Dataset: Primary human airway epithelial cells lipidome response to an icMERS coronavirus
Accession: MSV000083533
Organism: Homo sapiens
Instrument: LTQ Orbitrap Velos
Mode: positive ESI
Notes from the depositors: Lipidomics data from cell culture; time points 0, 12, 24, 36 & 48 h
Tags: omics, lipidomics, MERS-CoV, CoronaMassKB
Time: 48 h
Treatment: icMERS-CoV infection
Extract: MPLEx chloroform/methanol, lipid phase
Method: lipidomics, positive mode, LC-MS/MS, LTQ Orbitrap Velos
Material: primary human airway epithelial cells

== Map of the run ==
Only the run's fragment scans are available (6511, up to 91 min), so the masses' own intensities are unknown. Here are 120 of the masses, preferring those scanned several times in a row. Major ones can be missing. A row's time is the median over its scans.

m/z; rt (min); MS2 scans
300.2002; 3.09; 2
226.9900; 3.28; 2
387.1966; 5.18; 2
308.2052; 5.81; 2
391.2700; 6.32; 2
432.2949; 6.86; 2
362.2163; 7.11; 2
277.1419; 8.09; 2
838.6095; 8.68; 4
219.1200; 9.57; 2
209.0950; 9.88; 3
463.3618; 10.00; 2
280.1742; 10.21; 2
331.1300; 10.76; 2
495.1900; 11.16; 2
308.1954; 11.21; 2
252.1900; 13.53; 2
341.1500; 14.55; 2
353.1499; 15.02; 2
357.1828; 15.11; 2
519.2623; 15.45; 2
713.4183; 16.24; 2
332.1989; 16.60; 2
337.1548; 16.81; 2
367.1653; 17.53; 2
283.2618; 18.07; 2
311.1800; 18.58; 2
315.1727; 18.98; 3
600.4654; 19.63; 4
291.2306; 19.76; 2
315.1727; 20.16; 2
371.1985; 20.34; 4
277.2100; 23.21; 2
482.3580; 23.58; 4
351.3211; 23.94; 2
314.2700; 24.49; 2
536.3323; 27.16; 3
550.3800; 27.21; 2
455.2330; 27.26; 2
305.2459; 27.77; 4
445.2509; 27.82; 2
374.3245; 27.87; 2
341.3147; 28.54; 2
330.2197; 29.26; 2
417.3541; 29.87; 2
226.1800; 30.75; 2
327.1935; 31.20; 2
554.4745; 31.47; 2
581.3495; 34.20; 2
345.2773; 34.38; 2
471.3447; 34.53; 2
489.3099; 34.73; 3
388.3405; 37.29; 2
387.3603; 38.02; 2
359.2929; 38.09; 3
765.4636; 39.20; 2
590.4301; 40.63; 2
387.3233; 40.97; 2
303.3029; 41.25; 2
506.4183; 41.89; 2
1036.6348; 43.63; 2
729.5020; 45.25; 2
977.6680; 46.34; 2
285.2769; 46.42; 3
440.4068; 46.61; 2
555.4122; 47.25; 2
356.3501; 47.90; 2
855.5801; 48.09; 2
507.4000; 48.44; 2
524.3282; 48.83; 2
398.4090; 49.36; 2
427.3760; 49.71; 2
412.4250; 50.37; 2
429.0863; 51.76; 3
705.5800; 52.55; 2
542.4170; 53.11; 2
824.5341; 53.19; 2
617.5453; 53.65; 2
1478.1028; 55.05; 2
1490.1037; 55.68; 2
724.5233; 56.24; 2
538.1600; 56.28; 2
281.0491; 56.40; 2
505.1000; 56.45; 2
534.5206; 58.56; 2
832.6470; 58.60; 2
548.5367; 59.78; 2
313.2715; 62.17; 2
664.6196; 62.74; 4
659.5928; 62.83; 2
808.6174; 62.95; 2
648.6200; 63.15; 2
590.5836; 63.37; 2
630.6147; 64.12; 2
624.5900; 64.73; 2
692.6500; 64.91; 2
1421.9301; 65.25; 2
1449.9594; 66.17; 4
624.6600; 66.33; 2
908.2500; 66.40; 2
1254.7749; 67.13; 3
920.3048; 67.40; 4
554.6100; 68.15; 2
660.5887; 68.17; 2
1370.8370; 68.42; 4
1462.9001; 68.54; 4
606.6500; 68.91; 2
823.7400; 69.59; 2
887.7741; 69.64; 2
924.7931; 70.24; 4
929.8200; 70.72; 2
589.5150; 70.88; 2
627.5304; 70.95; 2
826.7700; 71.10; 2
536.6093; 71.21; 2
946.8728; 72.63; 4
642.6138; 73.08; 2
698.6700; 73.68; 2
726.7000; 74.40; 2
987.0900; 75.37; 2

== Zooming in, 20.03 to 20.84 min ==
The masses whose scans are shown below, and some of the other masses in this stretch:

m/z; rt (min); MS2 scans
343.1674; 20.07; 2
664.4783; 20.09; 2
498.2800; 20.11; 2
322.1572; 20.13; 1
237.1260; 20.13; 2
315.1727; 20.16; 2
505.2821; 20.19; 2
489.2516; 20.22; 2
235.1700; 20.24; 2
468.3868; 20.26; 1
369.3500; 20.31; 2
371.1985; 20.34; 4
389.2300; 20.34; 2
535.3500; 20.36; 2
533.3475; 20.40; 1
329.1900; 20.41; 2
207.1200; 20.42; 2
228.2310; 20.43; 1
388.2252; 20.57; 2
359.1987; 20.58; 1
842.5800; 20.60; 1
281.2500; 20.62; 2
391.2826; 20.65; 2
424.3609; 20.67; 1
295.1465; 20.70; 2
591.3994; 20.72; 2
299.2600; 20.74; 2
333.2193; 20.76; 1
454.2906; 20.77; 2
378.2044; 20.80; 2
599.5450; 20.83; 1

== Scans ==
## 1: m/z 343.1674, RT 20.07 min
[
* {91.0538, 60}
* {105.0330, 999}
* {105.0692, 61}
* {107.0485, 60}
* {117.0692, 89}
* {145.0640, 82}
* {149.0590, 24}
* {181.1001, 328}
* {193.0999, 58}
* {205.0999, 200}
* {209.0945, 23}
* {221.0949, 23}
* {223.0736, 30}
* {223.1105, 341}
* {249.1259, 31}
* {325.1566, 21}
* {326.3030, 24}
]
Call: Best ion formula, uncertain: C24H23O2+.
Assigned peaks:
91.0538 C7H7+
105.0330 C7H5O+
105.0692 C8H9+
107.0485 C7H7O+
117.0692 C9H9+
145.0640 C10H9O+
181.1001 C14H13+
193.0999 C15H13+
205.0999 C16H13+
223.1105 C16H15O+

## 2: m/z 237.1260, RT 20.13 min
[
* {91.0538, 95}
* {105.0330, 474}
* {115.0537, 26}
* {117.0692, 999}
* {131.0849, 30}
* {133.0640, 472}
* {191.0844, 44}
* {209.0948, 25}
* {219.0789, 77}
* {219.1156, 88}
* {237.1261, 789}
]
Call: Ion formula C17H17O+; adduct and structure open.
Candidates, with the chance of each:
1-Pentanone, 3-hydroxy-1,5-diphenyl-, O=C(CC(O)CCc1ccccc1)c1ccccc1 as [M+H-H2O]+: 11%
1,5-diphenylpent-4-en-1-one, O=C(CCC=Cc1ccccc1)c1ccccc1 as [M+H]+: 6%
1,3-diphenylpent-4-en-1-one, C=CC(CC(=O)c1ccccc1)c1ccccc1 as [M+H]+: 5%
not listed: 78%
Assigned peaks:
91.0538 C7H7+
105.0330 C7H5O+
117.0692 C9H9+
133.0640 C9H9O+
191.0844 C15H11+
219.1156 C17H15+
237.1261 C17H17O+ precursor

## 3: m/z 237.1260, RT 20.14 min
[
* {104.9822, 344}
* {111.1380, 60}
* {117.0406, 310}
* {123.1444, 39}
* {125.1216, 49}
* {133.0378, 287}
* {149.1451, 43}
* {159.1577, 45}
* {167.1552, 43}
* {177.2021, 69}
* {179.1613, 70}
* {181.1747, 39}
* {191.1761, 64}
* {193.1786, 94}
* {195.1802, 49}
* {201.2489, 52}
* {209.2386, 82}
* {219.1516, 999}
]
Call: Ion formula C17H17O+; adduct and structure open. This scan alone may not settle the call. Much of the strong signal is not assigned to this ion.

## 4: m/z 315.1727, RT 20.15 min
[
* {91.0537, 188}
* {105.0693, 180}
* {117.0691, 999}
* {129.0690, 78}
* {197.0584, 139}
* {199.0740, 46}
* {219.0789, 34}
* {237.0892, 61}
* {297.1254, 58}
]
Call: Likely formula C23H22O ([M+H]+, ion C23H23O+).
Candidates for C23H22O [M+H]+, with the chance of each:
1,2,5-triphenylpent-4-en-1-ol, OC(c1ccccc1)C(CC=Cc1ccccc1)c1ccccc1: 18%
1,2,5-triphenylpentan-3-one, O=C(CCc1ccccc1)C(Cc1ccccc1)c1ccccc1: 4%
OC(CCC=Cc1ccccc1)(c1ccccc1)c1ccccc1 (in silico): 3%
not listed: 75%
Assigned peaks:
91.0537 C7H7+
105.0693 C8H9+
117.0691 C9H9+
129.0690 C10H9+

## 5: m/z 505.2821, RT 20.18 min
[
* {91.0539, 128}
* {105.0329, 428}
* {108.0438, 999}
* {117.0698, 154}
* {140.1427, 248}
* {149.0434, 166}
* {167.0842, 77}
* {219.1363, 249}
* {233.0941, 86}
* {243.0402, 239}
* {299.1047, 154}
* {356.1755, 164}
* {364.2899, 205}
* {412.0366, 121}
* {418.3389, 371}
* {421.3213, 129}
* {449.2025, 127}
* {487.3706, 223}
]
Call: Fragments with one fitting formula: 140.1427 C9H18N+, 117.0698 C9H9+, 91.0539 C7H7+.

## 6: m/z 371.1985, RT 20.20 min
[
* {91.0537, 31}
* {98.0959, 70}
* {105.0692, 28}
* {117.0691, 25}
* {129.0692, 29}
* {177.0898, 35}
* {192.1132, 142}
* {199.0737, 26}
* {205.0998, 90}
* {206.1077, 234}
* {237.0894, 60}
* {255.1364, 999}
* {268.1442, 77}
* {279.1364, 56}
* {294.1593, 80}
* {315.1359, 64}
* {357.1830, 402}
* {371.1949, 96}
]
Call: Candidate ion formulas, none certain: C26H27O2+ 0.84. Under C26H27O2+: fragment formulas: 357.1830 C25H25O2+, 315.1359 C22H19O2+, 279.1364 C19H19O2+, 255.1364 C17H19O2+, 237.0894 C16H13O2+, 205.0998 C16H13+.

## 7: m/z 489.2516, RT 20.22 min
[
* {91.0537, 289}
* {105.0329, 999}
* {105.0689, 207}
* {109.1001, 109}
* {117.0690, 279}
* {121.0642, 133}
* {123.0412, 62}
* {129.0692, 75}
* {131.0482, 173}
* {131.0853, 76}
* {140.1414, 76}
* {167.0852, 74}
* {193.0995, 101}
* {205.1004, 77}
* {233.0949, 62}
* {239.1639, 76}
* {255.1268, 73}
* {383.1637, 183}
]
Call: Fragments with one fitting formula: 131.0853 C10H11+, 129.0692 C10H9+, 121.0642 C8H9O+, 117.0690 C9H9+, 109.1001 C8H13+, 105.0689 C8H9+, 91.0537 C7H7+. Often a marker: 91.0537 (benzyl or tropylium); isomers are possible.

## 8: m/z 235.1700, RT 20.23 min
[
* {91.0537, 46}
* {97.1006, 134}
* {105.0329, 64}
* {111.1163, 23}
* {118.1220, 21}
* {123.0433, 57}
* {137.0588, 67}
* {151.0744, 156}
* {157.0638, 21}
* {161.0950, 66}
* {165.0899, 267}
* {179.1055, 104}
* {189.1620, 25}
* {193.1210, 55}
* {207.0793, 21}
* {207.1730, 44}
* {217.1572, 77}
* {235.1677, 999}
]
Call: Fragments with one fitting formula: 111.1163 C8H15+, 97.1006 C7H13+, 91.0537 C7H7+. Often a marker: 91.0537 (benzyl or tropylium); isomers are possible.

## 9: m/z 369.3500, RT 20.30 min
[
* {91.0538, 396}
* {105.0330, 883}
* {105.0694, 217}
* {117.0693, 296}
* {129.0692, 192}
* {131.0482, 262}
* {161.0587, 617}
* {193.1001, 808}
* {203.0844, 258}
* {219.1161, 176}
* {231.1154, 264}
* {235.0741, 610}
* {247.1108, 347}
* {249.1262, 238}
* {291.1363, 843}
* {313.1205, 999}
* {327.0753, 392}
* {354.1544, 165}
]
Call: Fragments with one fitting formula: 129.0692 C10H9+, 117.0693 C9H9+, 105.0694 C8H9+, 91.0538 C7H7+. Often a marker: 91.0538 (benzyl or tropylium); isomers are possible.

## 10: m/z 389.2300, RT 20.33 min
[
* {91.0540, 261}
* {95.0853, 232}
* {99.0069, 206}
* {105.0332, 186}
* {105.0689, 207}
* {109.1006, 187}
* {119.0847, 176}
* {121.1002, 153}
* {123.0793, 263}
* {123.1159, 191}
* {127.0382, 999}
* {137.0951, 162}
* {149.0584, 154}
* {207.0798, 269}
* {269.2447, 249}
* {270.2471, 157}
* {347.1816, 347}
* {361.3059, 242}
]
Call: Best ion formula, uncertain: C23H33O5+.
Assigned peaks:
91.0540 C7H7+
95.0853 C7H11+
99.0069 C4H3O3+
105.0332 C7H5O+
105.0689 C8H9+
109.1006 C8H13+
119.0847 C9H11+
121.1002 C9H13+
123.0793 C8H11O+
123.1159 C9H15+
127.0382 C6H7O3+
137.0951 C9H13O+
149.0584 C9H9O2+
207.0798 C15H11O+
347.1816 C20H27O5+

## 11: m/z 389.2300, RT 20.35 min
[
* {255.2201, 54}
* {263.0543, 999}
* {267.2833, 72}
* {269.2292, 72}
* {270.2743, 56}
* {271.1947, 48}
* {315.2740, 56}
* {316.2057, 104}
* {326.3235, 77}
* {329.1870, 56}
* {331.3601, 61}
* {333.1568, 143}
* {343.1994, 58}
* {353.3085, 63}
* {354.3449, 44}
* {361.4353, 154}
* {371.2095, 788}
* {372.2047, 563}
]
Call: Best ion formula, uncertain: C23H33O5+. This scan alone may not settle the call. Much of the strong signal is not assigned to this ion.

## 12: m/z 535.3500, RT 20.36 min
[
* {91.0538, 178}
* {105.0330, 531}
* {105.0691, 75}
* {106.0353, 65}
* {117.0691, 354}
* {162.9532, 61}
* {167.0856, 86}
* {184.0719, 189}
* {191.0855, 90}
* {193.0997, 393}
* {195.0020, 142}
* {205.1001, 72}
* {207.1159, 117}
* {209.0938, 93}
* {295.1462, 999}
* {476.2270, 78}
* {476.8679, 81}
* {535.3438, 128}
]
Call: Fragments with one fitting formula: 117.0691 C9H9+, 105.0691 C8H9+, 91.0538 C7H7+. Often a marker: 91.0538 (benzyl or tropylium); isomers are possible.

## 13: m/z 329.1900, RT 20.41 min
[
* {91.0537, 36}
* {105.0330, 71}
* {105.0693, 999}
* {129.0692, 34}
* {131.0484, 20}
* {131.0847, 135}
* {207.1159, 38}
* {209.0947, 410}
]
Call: Likely formula C24H24O ([M+H]+, ion C24H25O+).
Candidates for C24H24O [M+H]+, with the chance of each:
CC(CC(CC(=O)c1ccccc1)c1ccccc1)c1ccccc1 (in silico): 15%
not listed: 85%
Assigned peaks:
105.0330 C7H5O+
105.0693 C8H9+
131.0847 C10H11+
209.0947 C15H13O+

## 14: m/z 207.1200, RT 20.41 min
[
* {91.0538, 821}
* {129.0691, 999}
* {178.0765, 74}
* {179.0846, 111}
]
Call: Candidate ion formulas, none certain: C13H19S+ 0.25. Fragments with one fitting formula: 91.0538 C7H7+. Often a marker: 91.0538 (benzyl or tropylium); isomers are possible.

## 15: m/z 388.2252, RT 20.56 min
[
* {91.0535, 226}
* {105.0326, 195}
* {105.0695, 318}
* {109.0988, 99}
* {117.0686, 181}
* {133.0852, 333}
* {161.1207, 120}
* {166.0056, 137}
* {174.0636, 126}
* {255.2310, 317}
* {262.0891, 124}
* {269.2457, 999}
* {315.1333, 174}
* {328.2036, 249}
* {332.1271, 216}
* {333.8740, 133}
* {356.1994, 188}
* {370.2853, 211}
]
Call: Losses from the precursor: CH4O to 356.1994, C2H4O2 to 328.2036. Fragments with one fitting formula: 133.0852 C6H13O3+, 117.0686 C9H9+, 105.0695 C8H9+, 91.0535 C7H7+. Often a marker: 133.0852 (polyethylene glycol unit), 91.0535 (benzyl or tropylium); isomers are possible.

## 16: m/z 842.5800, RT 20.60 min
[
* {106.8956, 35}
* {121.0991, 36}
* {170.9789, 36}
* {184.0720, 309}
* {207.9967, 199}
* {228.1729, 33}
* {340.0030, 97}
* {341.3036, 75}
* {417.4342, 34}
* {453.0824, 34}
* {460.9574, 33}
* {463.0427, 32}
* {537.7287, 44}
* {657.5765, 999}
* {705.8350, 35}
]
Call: Likely formula C46H84NO10P ([M+H]+, ion C46H85NO10P+). Class: Glycerophospholipids.
Assigned peaks:
184.0720 C5H15NO4P+
341.3036 C21H41O3+
657.5765 C43H77O4+

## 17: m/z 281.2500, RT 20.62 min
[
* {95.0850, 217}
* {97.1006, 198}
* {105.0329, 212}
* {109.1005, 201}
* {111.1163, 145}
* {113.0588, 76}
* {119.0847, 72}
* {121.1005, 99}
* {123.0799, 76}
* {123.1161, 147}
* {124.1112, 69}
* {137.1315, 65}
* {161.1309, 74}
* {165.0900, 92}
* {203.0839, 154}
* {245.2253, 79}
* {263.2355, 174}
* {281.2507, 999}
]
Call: Not annotated.

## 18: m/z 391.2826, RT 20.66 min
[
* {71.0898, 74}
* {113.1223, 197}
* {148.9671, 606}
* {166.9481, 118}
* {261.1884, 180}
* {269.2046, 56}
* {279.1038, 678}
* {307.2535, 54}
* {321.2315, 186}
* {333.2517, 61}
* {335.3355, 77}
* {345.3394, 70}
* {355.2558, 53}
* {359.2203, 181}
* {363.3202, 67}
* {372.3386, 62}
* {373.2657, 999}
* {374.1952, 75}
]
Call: Best ion formula, uncertain: C24H39O4+. Much of the strong signal is not assigned to this ion.

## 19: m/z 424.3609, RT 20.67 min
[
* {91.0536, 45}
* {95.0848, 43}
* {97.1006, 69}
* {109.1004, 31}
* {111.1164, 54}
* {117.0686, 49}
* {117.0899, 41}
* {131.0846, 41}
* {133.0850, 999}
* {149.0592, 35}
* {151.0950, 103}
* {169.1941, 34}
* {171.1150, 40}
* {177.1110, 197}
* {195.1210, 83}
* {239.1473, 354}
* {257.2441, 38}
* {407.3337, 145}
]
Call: Likely Laureth-5, CCCCCCCCCCCCOCCOCCOCCOCCOCCO or a close isomer (C22H46O6, [M+NH4]+).
Assigned peaks:
91.0536 C7H7+
95.0848 C7H11+
97.1006 C7H13+
111.1164 C8H15+
117.0686 C9H9+
117.0899 C6H13O2+
131.0846 C10H11+
151.0950 C6H15O4+
195.1210 C8H19O5+
239.1473 C10H23O6+
407.3337 C22H47O6+

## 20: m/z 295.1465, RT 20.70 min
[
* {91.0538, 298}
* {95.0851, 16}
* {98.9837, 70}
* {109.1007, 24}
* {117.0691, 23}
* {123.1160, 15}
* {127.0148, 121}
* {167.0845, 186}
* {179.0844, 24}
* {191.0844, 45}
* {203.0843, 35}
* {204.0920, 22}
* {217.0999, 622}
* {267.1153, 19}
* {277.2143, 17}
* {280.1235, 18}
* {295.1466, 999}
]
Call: Best ion formula, uncertain: C23H19+.
Assigned peaks:
91.0538 C7H7+
167.0845 C13H11+
191.0844 C15H11+
203.0843 C16H11+
217.0999 C17H13+
295.1466 C23H19+ precursor

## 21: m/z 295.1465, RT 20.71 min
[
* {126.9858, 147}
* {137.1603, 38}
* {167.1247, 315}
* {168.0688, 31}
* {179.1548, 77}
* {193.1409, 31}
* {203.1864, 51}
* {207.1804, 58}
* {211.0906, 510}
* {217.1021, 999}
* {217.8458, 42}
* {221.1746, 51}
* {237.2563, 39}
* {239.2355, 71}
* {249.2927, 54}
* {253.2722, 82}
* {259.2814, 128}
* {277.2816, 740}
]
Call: Best ion formula, uncertain: C23H19+. This scan alone may not settle the call. Much of the strong signal is not assigned to this ion.

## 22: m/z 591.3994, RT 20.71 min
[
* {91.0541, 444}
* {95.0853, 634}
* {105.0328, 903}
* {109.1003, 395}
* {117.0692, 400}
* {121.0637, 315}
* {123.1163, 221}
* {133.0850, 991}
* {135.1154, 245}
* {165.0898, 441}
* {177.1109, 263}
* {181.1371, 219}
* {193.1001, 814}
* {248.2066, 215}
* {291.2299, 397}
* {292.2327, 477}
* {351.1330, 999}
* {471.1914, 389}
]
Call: Fragments with one fitting formula: 135.1154 C10H15+, 123.1163 C9H15+, 117.0692 C9H9+, 109.1003 C8H13+, 95.0853 C7H11+, 91.0541 C7H7+. Often a marker: 91.0541 (benzyl or tropylium); isomers are possible.

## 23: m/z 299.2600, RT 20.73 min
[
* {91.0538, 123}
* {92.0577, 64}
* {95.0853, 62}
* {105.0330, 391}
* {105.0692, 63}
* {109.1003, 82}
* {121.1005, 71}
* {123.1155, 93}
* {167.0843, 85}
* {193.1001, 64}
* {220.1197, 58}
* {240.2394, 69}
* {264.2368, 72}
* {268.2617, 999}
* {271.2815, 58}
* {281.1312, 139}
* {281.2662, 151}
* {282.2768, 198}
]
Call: Fragments with one fitting formula: 95.0853 C7H11+, 91.0538 C7H7+.

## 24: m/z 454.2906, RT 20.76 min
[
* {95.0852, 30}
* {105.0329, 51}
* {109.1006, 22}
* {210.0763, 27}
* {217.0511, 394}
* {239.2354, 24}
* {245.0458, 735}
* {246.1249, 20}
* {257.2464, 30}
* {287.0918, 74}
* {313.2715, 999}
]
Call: Lipid: LPE 16:0 (C21H44NO7P, [M+H]+).
Assigned peaks:
105.0329 C7H5O+
313.2715 C19H37O3+

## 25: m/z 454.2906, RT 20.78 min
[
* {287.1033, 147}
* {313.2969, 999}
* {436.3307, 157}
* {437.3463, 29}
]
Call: Ion formula C21H45NO7P+; adduct and structure open.

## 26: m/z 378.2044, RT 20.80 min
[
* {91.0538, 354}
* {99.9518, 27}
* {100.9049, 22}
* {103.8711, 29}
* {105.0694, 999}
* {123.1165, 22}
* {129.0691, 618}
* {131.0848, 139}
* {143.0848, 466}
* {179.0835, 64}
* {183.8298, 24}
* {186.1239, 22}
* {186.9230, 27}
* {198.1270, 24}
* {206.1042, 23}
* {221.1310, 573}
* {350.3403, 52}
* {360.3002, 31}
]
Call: Likely formula C24H24O3 ([M+NH4]+, ion C24H28NO3+).
Assigned peaks:
91.0538 C7H7+
105.0694 C8H9+
129.0691 C10H9+
131.0848 C10H11+
143.0848 C11H11+
179.0835 C14H11+
221.1310 C17H17+

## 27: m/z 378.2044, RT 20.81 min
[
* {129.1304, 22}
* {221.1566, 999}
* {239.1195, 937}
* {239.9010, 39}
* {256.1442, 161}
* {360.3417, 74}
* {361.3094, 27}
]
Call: Best ion formula, uncertain: C24H28NO3+. This scan alone may not settle the call. Much of the strong signal is not assigned to this ion.

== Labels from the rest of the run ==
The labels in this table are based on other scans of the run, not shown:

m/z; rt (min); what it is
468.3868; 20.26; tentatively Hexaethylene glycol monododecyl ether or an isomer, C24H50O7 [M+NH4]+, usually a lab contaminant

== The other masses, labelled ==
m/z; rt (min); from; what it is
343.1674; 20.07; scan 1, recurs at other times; tentatively C24H23O2+ (perhaps background, or a peak's tail)
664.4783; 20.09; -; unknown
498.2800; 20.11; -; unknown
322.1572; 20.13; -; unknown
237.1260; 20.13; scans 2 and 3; C17H17O+
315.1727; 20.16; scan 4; probably C23H22O [M+H]+
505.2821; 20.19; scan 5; unknown
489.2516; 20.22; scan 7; unknown
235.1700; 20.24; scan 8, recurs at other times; unknown (perhaps background, or a peak's tail)
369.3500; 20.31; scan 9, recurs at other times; unknown (perhaps background, or a peak's tail)
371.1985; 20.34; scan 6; unknown
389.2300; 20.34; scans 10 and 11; tentatively C23H33O5+
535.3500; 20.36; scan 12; unknown
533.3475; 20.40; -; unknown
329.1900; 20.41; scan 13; probably C24H24O [M+H]+
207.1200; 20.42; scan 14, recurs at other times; unknown (perhaps background, or a peak's tail)
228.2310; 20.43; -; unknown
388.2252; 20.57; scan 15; unknown
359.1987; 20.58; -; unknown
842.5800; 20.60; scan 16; probably C46H84NO10P [M+H]+
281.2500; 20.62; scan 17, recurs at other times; unknown (perhaps background, or a peak's tail)
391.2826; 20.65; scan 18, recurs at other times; tentatively C24H39O4+ (the spectrum may be mixed) (perhaps background, or a peak's tail)
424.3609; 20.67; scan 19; likely Laureth-5 or an isomer, C22H46O6 [M+NH4]+, usually a lab contaminant
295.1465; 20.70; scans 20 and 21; tentatively C23H19+
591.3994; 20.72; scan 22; unknown
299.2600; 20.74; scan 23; unknown
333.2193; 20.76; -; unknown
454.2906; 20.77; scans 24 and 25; LPE 16:0, C21H44NO7P [M+H]+
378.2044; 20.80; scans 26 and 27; probably C24H24O3 [M+NH4]+
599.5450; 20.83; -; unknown